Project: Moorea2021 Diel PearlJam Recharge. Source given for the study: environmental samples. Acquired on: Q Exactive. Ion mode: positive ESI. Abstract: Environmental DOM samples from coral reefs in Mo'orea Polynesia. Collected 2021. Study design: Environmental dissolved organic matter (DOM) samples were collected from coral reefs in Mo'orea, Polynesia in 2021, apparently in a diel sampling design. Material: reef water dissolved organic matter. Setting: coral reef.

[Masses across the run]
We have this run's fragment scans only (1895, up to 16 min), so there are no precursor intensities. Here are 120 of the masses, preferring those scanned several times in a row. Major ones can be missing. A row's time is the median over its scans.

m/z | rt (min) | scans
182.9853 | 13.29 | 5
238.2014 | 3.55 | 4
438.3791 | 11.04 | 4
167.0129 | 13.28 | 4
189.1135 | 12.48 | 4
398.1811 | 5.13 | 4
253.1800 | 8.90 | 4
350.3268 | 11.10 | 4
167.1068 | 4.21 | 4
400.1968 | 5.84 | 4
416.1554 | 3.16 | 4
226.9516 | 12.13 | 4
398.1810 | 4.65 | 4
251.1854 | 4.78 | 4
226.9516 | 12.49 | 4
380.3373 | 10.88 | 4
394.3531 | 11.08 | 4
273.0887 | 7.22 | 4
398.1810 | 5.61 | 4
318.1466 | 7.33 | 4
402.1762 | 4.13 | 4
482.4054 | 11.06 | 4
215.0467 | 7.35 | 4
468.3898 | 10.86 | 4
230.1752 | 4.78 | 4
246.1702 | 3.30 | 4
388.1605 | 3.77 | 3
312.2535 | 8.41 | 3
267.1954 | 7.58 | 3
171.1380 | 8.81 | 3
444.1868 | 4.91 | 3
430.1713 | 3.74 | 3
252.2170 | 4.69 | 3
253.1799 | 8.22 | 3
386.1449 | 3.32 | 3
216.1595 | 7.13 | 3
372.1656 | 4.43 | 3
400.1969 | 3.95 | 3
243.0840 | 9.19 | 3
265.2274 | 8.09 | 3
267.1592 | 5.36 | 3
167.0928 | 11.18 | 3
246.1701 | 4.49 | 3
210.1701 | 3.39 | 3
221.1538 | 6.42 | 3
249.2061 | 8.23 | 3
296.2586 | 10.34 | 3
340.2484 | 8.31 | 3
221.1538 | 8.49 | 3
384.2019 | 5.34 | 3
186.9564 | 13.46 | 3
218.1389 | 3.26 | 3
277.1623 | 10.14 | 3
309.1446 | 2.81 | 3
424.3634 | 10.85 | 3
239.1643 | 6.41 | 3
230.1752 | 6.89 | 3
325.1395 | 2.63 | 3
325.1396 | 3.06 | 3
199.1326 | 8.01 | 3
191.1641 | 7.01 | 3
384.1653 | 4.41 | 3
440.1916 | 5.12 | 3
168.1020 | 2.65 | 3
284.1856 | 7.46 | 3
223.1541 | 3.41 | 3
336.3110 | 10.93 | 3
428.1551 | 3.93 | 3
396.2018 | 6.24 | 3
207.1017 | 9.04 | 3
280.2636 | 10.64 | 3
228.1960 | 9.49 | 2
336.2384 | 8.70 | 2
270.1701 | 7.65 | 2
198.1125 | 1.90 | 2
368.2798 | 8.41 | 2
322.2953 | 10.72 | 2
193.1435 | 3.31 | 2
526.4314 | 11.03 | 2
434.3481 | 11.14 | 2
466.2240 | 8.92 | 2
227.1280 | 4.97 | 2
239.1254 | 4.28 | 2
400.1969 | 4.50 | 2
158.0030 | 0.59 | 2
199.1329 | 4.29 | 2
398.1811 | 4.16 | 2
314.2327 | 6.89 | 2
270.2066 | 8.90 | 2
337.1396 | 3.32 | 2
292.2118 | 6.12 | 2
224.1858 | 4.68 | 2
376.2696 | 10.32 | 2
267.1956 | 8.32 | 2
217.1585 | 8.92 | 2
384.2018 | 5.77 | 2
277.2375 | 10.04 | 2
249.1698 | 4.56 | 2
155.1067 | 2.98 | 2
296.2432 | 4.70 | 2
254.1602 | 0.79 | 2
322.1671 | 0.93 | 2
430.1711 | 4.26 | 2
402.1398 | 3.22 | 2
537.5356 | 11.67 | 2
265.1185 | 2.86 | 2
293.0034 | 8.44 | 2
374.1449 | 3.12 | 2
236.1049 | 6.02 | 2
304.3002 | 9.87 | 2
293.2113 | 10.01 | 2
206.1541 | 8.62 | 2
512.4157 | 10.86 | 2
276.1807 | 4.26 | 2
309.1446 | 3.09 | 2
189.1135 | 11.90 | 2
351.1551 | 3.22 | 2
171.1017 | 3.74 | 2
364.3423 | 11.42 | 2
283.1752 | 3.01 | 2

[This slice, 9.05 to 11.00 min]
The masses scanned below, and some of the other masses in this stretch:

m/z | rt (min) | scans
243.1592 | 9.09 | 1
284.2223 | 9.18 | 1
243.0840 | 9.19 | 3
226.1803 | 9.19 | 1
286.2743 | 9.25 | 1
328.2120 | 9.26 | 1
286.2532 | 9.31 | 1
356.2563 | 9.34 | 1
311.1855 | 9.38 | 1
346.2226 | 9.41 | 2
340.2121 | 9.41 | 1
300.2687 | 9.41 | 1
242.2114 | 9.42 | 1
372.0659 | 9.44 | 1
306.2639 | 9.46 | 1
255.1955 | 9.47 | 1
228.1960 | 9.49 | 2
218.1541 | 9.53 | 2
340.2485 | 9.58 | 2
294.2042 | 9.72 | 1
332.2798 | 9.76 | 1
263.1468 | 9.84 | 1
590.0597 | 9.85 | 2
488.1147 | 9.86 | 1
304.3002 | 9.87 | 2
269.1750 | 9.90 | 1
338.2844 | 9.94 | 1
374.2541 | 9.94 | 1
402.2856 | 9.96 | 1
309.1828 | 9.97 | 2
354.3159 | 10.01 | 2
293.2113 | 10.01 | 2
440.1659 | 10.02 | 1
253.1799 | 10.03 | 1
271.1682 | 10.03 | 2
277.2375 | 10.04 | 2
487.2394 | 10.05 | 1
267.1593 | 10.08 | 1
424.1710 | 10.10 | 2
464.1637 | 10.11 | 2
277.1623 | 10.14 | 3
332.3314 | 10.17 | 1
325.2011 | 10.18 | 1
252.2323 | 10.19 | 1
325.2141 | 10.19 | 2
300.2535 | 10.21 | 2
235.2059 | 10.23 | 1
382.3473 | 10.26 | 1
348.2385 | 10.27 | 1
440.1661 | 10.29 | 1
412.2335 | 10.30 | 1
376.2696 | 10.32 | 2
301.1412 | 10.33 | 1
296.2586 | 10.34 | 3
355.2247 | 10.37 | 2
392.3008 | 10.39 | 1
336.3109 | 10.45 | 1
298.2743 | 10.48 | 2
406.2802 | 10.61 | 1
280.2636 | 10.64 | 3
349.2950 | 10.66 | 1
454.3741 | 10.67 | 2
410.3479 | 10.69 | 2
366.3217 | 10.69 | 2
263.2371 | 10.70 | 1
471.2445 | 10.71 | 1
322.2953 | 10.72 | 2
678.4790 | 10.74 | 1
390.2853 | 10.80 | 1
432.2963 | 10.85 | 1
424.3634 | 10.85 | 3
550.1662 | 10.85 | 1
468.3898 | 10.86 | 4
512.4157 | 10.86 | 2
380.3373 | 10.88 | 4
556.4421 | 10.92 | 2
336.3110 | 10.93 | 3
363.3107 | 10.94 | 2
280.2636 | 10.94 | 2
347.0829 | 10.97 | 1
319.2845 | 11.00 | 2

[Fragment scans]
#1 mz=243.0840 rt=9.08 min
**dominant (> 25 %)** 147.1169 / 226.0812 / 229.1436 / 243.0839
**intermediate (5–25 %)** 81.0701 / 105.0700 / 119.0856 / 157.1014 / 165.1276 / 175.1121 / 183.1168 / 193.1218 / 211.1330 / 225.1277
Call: Best ion formula, uncertain: C15H15OS+. This scan alone may not settle the call.

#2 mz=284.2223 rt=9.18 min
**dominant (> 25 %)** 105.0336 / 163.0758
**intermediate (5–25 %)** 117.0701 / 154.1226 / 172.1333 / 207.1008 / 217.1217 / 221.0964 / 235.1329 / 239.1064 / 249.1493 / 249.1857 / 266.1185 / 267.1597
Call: Neutral losses: H2O + NH3 to 249.1857. Best ion formula, uncertain: C16H30NO3+. Confidence 0.85.

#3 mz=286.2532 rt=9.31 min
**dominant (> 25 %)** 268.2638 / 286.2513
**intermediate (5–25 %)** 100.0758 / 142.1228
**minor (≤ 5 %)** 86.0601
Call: Not annotated.

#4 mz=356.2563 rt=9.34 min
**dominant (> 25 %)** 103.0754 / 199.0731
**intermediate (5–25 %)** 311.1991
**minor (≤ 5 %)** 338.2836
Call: Neutral losses: C2H7N to 311.1991. Low-mass fragments fit 103.0754 C5H11O2+.

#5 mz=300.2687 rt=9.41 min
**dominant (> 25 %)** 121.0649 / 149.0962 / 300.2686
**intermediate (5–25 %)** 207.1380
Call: No annotation.

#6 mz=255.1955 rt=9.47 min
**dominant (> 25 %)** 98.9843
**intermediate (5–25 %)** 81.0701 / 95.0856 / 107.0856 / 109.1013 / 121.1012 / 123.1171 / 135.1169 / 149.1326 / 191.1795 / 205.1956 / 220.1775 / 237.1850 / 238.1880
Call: Neutral losses: H2O to 237.1850. Likely formula C15H26O3 ([M+H]+, ion C15H27O3+).

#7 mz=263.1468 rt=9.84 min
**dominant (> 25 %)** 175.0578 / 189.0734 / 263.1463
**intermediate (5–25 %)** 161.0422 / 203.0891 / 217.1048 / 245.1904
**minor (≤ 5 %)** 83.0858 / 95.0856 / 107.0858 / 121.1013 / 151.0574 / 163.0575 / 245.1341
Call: Neutral losses: C2H6O to 217.1048. Likely formula C16H22OS ([M+H]+, ion C16H23OS+). Confidence 0.80.
Structure candidates for C16H22OS [M+H]+, most likely first:
- CC1(C)CCCC2(C)c3ccccc3S(=O)CC12 (in silico), p=11%
- not listed, p=89%

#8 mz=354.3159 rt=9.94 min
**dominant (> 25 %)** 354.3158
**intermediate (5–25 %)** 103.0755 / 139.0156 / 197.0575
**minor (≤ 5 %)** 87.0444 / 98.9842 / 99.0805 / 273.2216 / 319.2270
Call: Low-mass fragments fit 103.0755 C5H11O2+, 99.0805 C6H11O+.

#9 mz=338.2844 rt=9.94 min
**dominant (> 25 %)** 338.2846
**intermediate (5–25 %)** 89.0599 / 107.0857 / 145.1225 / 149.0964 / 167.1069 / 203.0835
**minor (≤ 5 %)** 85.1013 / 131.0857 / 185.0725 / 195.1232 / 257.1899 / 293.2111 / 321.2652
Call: Low-mass fragments fit 131.0857 C10H11+, 107.0857 C8H11+, 89.0599 C4H9O2+, 85.1013 C6H13+.

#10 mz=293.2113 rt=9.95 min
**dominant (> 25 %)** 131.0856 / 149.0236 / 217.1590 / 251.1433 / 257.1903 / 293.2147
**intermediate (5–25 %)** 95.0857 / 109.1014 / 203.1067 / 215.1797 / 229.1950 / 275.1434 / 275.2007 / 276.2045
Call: Neutral losses: H2O to 275.2007, 2 H2O to 257.1903. Likely formula C18H28O3 ([M+H]+, ion C18H29O3+). Confidence 0.86.

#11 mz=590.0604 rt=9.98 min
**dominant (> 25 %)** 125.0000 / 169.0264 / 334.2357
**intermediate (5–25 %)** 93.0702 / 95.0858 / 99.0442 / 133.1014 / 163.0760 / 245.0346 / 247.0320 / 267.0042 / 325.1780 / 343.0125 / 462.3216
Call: Low-mass fragments fit 133.1014 C10H13+, 99.0442 C5H7O2+, 95.0858 C7H11+, 93.0702 C7H9+.

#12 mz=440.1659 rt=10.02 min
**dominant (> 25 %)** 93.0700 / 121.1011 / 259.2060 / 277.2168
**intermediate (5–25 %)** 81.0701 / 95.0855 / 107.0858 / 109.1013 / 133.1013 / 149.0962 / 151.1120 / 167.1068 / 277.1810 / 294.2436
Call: Best ion formula, uncertain: C22H31ClNO4S+. Confidence 0.53.

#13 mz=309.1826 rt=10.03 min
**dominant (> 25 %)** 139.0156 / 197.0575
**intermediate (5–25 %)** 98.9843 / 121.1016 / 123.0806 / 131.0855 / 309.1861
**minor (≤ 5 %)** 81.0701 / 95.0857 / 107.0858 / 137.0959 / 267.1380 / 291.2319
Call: Low-mass fragments fit 131.0855 C10H11+, 123.0806 C8H11O+, 121.1016 C9H13+. Formula candidates: C14H30O5P+ 0.50.

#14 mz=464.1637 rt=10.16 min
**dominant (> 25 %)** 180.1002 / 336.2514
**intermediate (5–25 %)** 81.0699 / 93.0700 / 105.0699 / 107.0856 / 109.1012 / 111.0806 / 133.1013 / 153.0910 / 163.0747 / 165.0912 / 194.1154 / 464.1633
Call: Low-mass fragments fit 165.0912 C10H13O2+, 109.1012 C8H13+, 107.0856 C8H11+, 93.0700 C7H9+, 81.0699 C6H9+.

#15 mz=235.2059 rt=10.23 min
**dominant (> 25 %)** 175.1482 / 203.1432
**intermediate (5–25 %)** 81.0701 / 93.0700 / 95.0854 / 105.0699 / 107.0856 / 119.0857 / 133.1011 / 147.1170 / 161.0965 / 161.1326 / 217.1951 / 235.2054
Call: Composition C16H27O+; not identified further. Confidence 0.92.

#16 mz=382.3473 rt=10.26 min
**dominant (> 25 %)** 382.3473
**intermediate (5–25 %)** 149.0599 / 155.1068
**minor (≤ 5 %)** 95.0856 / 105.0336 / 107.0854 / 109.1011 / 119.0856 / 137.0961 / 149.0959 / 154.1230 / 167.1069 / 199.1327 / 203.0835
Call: Low-mass fragments fit 167.1069 C10H15O2+, 155.1068 C9H15O2+, 137.0961 C9H13O+, 109.1011 C8H13+, 95.0856 C7H11+.

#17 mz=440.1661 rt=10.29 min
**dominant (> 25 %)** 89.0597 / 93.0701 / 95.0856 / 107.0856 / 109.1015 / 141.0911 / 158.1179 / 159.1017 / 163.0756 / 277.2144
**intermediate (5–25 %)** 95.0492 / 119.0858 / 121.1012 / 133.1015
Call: Likely formula C22H30ClNO4S ([M+H]+, ion C22H31ClNO4S+). Confidence 0.74. Class: Benzene and substituted derivatives.
Structure candidates for C22H30ClNO4S [M+H]+, most likely first:
- Cc1cc(Cl)ccc1S(=O)(=O)NCC1C2CCC(CC2)C1C=CCCCC(=O)O, p=45%
- CC1(C)C2CC(CC=CCCCC(=O)O)C(NS(=O)(=O)c3cccc(Cl)c3)C1C2, p=5%
- CC1(C)C2CC(NS(=O)Oc3ccc(Cl)cc3)C(CC=CCCCC(=O)O)C1C2, p=4%
- not listed, p=46%

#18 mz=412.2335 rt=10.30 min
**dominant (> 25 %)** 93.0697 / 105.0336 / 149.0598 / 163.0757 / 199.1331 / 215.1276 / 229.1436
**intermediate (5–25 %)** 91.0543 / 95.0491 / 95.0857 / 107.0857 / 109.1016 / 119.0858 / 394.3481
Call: Likely formula C21H30O7 ([M+NH4]+, ion C21H34NO7+). Confidence 0.78.

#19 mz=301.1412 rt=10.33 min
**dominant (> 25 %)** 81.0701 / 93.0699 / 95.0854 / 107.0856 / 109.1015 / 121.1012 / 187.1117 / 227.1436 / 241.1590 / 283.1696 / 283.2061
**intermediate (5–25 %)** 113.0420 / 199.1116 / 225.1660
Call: Likely formula C16H22O4 ([M+Na]+, ion C16H22NaO4+). Confidence 0.93.

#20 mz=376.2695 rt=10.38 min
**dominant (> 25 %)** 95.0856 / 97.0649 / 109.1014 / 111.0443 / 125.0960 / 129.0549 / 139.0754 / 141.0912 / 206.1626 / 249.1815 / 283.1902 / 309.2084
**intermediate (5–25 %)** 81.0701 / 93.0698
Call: Best ion formula, uncertain: C19H38NO6+. Confidence 0.59.

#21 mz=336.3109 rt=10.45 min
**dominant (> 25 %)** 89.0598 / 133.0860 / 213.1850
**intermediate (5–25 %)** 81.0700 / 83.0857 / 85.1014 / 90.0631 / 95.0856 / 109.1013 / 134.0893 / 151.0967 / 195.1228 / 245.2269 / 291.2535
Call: Neutral losses: C2H7N to 291.2535. [M+NH4]+ of C18H38O4; probably Triethylene Glycol Monododecyl Ether, CCCCCCCCCCCCOCCOCCOCCO or a near isomer. Confidence 0.75.
Structure candidates for C18H38O4 [M+NH4]+, most likely first:
- Triethylene Glycol Monododecyl Ether, CCCCCCCCCCCCOCCOCCOCCO, p=30%
- not listed, p=70%

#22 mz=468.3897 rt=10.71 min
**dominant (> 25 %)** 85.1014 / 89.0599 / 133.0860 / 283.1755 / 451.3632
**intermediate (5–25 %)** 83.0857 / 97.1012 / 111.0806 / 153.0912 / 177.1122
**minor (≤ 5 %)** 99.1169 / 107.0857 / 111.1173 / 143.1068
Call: Neutral losses: NH3 to 451.3632. Likely formula C24H50O7 ([M+NH4]+, ion C24H54NO7+). Confidence 0.81. Class: Organooxygen compounds.
Structure candidates for C24H50O7 [M+NH4]+, most likely first:
- Hexaethylene glycol monododecyl ether, CCCCCCCCCCCCOCCOCCOCCOCCOCCOCCO, p=38%
- CCCCCCCCCCC(C)OCCOCCOCCOCCOCCOCCO (in silico), p=5%
- not listed, p=57%

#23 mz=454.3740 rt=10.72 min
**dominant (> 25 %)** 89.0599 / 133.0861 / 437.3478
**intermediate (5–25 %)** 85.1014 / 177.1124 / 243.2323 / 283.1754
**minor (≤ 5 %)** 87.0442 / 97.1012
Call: Neutral losses: NH3 to 437.3478. Tentatively CCCCCCCCCCCOCCOCCOCCOCCOCCOCCO or a related isomer (C23H48O7, [M+NH4]+). Confidence 0.66. Class: Organooxygen compounds.

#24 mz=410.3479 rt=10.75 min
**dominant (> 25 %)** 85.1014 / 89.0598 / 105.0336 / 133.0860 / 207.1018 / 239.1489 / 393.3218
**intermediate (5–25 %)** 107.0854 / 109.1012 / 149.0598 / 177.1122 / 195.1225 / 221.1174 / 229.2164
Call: Neutral losses: NH3 to 393.3218. Tentatively 2-[2-[2-[2-(2-undecoxyethoxy)ethoxy]ethoxy]ethoxy]ethanol, CCCCCCCCCCCOCCOCCOCCOCCOCCO or a related isomer (C21H44O6, [M+NH4]+). Confidence 0.51. Class: Organooxygen compounds.
Structure candidates for C21H44O6 [M+NH4]+, most likely first:
- 2-[2-[2-[2-(2-undecoxyethoxy)ethoxy]ethoxy]ethoxy]ethanol, CCCCCCCCCCCOCCOCCOCCOCCOCCO, p=33%
- not listed, p=67%

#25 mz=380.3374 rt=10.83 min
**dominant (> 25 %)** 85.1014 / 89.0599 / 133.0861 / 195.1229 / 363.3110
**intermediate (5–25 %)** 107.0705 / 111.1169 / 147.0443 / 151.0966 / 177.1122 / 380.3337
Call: Neutral losses: NH3 to 363.3110. [M+NH4]+ of C20H42O5; probably 3,6,9,12-Tetraoxatetracosan-1-ol, CCCCCCCCCCCCOCCOCCOCCOCCO or a near isomer. Confidence 0.82. Class: Organooxygen compounds.

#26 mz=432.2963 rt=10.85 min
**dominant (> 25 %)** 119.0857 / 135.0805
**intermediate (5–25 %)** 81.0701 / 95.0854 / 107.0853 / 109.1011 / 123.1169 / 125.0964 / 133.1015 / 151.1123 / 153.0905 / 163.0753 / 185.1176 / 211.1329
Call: Best ion formula, uncertain: C22H42NO7+. Confidence 0.72.

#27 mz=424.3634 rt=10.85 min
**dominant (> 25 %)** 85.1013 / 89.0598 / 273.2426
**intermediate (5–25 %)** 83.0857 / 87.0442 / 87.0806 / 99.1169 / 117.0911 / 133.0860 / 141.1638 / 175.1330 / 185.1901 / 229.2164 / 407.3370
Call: Neutral losses: NH3 to 407.3370. [M+NH4]+ of C22H46O6; probably Laureth-5, CCCCCCCCCCCCOCCOCCOCCOCCOCCO or a near isomer. Confidence 0.71. Class: Organooxygen compounds.

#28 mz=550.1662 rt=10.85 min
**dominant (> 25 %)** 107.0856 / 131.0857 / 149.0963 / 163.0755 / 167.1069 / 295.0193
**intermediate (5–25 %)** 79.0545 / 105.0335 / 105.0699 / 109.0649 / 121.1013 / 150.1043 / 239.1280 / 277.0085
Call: Low-mass fragments fit 167.1069 C10H15O2+, 149.0963 C10H13O+, 131.0857 C10H11+, 109.0649 C7H9O+, 107.0856 C8H11+. Formula candidates: C20H34NNaO13P+ 0.22.

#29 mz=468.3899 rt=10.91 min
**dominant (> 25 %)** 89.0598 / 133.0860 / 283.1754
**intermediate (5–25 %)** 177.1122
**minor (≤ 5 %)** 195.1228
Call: Likely formula C24H50O7 ([M+NH4]+, ion C24H54NO7+). Confidence 0.84. Class: Organooxygen compounds.
Structure candidates for C24H50O7 [M+NH4]+, most likely first:
- Hexaethylene glycol monododecyl ether, CCCCCCCCCCCCOCCOCCOCCOCCOCCOCCO, p=38%
- CCCCCCCCCCC(C)OCCOCCOCCOCCOCCOCCO (in silico), p=5%
- not listed, p=57%

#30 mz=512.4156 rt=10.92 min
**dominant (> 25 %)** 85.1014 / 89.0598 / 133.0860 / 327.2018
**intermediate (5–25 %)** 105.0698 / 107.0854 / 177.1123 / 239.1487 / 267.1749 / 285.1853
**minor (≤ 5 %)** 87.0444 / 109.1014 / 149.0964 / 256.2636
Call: Tentatively Dodecylheptaglycol, CCCCCCCCCCCCOCCOCCOCCOCCOCCOCCOCCO or a related isomer (C26H54O8, [M+NH4]+). Confidence 0.66. Class: Organooxygen compounds.

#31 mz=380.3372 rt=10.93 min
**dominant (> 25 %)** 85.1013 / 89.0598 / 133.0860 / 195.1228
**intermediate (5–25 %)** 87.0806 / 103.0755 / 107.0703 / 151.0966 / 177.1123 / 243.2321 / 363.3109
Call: Neutral losses: NH3 to 363.3109. [M+NH4]+ of C20H42O5; probably 3,6,9,12-Tetraoxatetracosan-1-ol, CCCCCCCCCCCCOCCOCCOCCOCCO or a near isomer. Confidence 0.81. Class: Organooxygen compounds.

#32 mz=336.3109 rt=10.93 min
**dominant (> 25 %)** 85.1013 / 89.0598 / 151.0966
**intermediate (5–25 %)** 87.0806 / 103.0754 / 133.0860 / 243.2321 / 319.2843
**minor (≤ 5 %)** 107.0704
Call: [M+NH4]+ of C18H38O4; probably Triethylene Glycol Monododecyl Ether, CCCCCCCCCCCCOCCOCCOCCO or a near isomer. Confidence 0.71. Class: Organooxygen compounds.

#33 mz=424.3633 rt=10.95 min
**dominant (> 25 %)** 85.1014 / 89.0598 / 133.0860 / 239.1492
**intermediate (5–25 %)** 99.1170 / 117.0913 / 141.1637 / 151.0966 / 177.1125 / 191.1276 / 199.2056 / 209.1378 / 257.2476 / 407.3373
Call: Neutral losses: NH3 to 407.3373. [M+NH4]+ of C22H46O6; probably Laureth-5, CCCCCCCCCCCCOCCOCCOCCOCCOCCO or a near isomer. Confidence 0.79. Class: Organooxygen compounds.

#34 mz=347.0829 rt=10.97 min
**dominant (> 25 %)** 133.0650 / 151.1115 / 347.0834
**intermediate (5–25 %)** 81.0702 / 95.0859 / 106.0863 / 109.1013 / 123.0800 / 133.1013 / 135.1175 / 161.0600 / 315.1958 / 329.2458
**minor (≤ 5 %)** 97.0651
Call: Low-mass fragments fit 133.1013 C10H13+, 109.1013 C8H13+, 106.0863 C4H12NO2+, 95.0859 C7H11+, 81.0702 C6H9+. Formula candidates: C11H15N4O9+ 0.11.

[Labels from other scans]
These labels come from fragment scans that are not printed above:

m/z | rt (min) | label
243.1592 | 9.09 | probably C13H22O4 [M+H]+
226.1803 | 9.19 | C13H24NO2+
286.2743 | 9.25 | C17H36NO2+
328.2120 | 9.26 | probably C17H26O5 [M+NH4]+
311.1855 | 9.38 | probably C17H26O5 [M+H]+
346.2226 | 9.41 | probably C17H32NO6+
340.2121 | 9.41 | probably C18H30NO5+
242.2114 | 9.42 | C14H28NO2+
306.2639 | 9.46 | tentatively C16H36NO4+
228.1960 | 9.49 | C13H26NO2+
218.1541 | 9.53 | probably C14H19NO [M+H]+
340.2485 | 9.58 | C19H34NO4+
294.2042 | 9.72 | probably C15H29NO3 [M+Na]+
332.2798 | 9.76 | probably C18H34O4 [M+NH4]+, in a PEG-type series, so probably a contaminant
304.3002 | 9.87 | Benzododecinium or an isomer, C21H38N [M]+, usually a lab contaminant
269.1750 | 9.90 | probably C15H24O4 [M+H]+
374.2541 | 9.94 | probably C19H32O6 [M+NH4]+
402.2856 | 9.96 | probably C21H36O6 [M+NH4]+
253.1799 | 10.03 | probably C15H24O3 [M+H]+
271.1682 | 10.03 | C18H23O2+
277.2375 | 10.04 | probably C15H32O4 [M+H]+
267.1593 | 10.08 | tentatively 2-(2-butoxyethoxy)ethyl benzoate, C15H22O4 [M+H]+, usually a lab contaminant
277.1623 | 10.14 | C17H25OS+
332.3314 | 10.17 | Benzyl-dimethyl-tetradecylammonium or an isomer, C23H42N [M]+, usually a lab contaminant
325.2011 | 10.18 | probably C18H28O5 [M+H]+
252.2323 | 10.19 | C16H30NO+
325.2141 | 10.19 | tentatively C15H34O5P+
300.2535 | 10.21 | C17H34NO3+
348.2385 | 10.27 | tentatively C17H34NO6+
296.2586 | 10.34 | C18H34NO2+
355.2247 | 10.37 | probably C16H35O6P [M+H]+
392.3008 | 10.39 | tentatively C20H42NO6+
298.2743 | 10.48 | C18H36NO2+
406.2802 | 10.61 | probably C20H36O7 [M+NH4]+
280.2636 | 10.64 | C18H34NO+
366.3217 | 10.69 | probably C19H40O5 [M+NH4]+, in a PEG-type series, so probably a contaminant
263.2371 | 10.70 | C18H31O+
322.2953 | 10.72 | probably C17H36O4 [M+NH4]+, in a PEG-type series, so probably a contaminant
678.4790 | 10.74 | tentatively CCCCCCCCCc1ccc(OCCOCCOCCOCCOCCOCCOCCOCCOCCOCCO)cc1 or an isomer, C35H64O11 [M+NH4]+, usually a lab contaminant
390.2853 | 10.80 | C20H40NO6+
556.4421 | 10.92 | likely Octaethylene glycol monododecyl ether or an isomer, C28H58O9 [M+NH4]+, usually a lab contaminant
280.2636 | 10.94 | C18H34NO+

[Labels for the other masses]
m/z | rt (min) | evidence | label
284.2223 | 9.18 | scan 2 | tentatively C16H30NO3+
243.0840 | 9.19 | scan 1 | tentatively C15H15OS+
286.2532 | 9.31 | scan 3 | unassigned
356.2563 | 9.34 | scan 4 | unassigned
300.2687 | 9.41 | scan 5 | unassigned
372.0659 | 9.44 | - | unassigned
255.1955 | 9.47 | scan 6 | probably C15H26O3 [M+H]+
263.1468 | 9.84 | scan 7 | probably C16H22OS [M+H]+
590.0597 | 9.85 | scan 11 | unassigned
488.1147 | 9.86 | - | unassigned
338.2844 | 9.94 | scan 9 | unassigned
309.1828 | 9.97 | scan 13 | unassigned
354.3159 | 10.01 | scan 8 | unassigned
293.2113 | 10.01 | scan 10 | probably C18H28O3 [M+H]+
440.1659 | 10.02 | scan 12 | tentatively C22H31ClNO4S+
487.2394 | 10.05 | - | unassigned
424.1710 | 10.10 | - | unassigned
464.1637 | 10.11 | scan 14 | unassigned
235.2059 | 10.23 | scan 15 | C16H27O+
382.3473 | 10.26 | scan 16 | unassigned
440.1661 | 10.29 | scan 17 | probably C22H30ClNO4S [M+H]+
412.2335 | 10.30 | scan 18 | probably C21H30O7 [M+NH4]+
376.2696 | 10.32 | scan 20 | tentatively C19H38NO6+
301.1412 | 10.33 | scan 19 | probably C16H22O4 [M+Na]+
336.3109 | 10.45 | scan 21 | likely Triethylene Glycol Monododecyl Ether or an isomer, C18H38O4 [M+NH4]+, usually a lab contaminant
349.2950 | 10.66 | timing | probably [M+H]+ of the molecule that gives 366.3217 (C19H40O5), in a PEG-type series, so probably a contaminant
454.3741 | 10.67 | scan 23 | tentatively CCCCCCCCCCCOCCOCCOCCOCCOCCOCCO or an isomer, C23H48O7 [M+NH4]+, usually a lab contaminant
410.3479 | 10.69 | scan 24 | tentatively 2-[2-[2-[2-(2-undecoxyethoxy)ethoxy]ethoxy]ethoxy]ethanol or an isomer, C21H44O6 [M+NH4]+, usually a lab contaminant
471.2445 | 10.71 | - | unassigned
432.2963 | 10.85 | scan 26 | tentatively C22H42NO7+
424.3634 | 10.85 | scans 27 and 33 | likely Laureth-5 or an isomer, C22H46O6 [M+NH4]+, usually a lab contaminant
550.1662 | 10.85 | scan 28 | unassigned
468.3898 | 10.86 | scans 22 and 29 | probably C24H50O7 [M+NH4]+, in a PEG-type series, so probably a contaminant
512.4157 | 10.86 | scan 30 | tentatively Dodecylheptaglycol or an isomer, C26H54O8 [M+NH4]+, usually a lab contaminant
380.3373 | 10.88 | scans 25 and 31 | likely 3,6,9,12-Tetraoxatetracosan-1-ol or an isomer, C20H42O5 [M+NH4]+, usually a lab contaminant
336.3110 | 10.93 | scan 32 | likely Triethylene Glycol Monododecyl Ether or an isomer, C18H38O4 [M+NH4]+, usually a lab contaminant
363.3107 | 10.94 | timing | probably [M+H]+ of the molecule that gives 380.3373 (likely 3,6,9,12-Tetraoxatetracosan-1-ol or an isomer), usually a lab contaminant
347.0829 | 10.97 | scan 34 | unassigned
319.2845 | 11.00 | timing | probably [M+H]+ of the molecule that gives 336.3110 (likely Triethylene Glycol Monododecyl Ether or an isomer), usually a lab contaminant

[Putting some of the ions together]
- At 10.69 min, 2 masses probably come from one molecule, C19H40O5, in a PEG-type series, so probably a contaminant: 366.3217 [M+NH4]+ and 349.2950 [M+H]+.
- At 10.88 min, 2 masses probably come from one molecule, likely 3,6,9,12-Tetraoxatetracosan-1-ol or an isomer (C20H42O5), usually a lab contaminant: 380.3373 [M+NH4]+ and 363.3107 [M+H]+.
- At 10.93 min, 2 masses probably come from one molecule, likely Triethylene Glycol Monododecyl Ether or an isomer (C18H38O4), usually a lab contaminant: 336.3110 [M+NH4]+ and 319.2845 [M+H]+.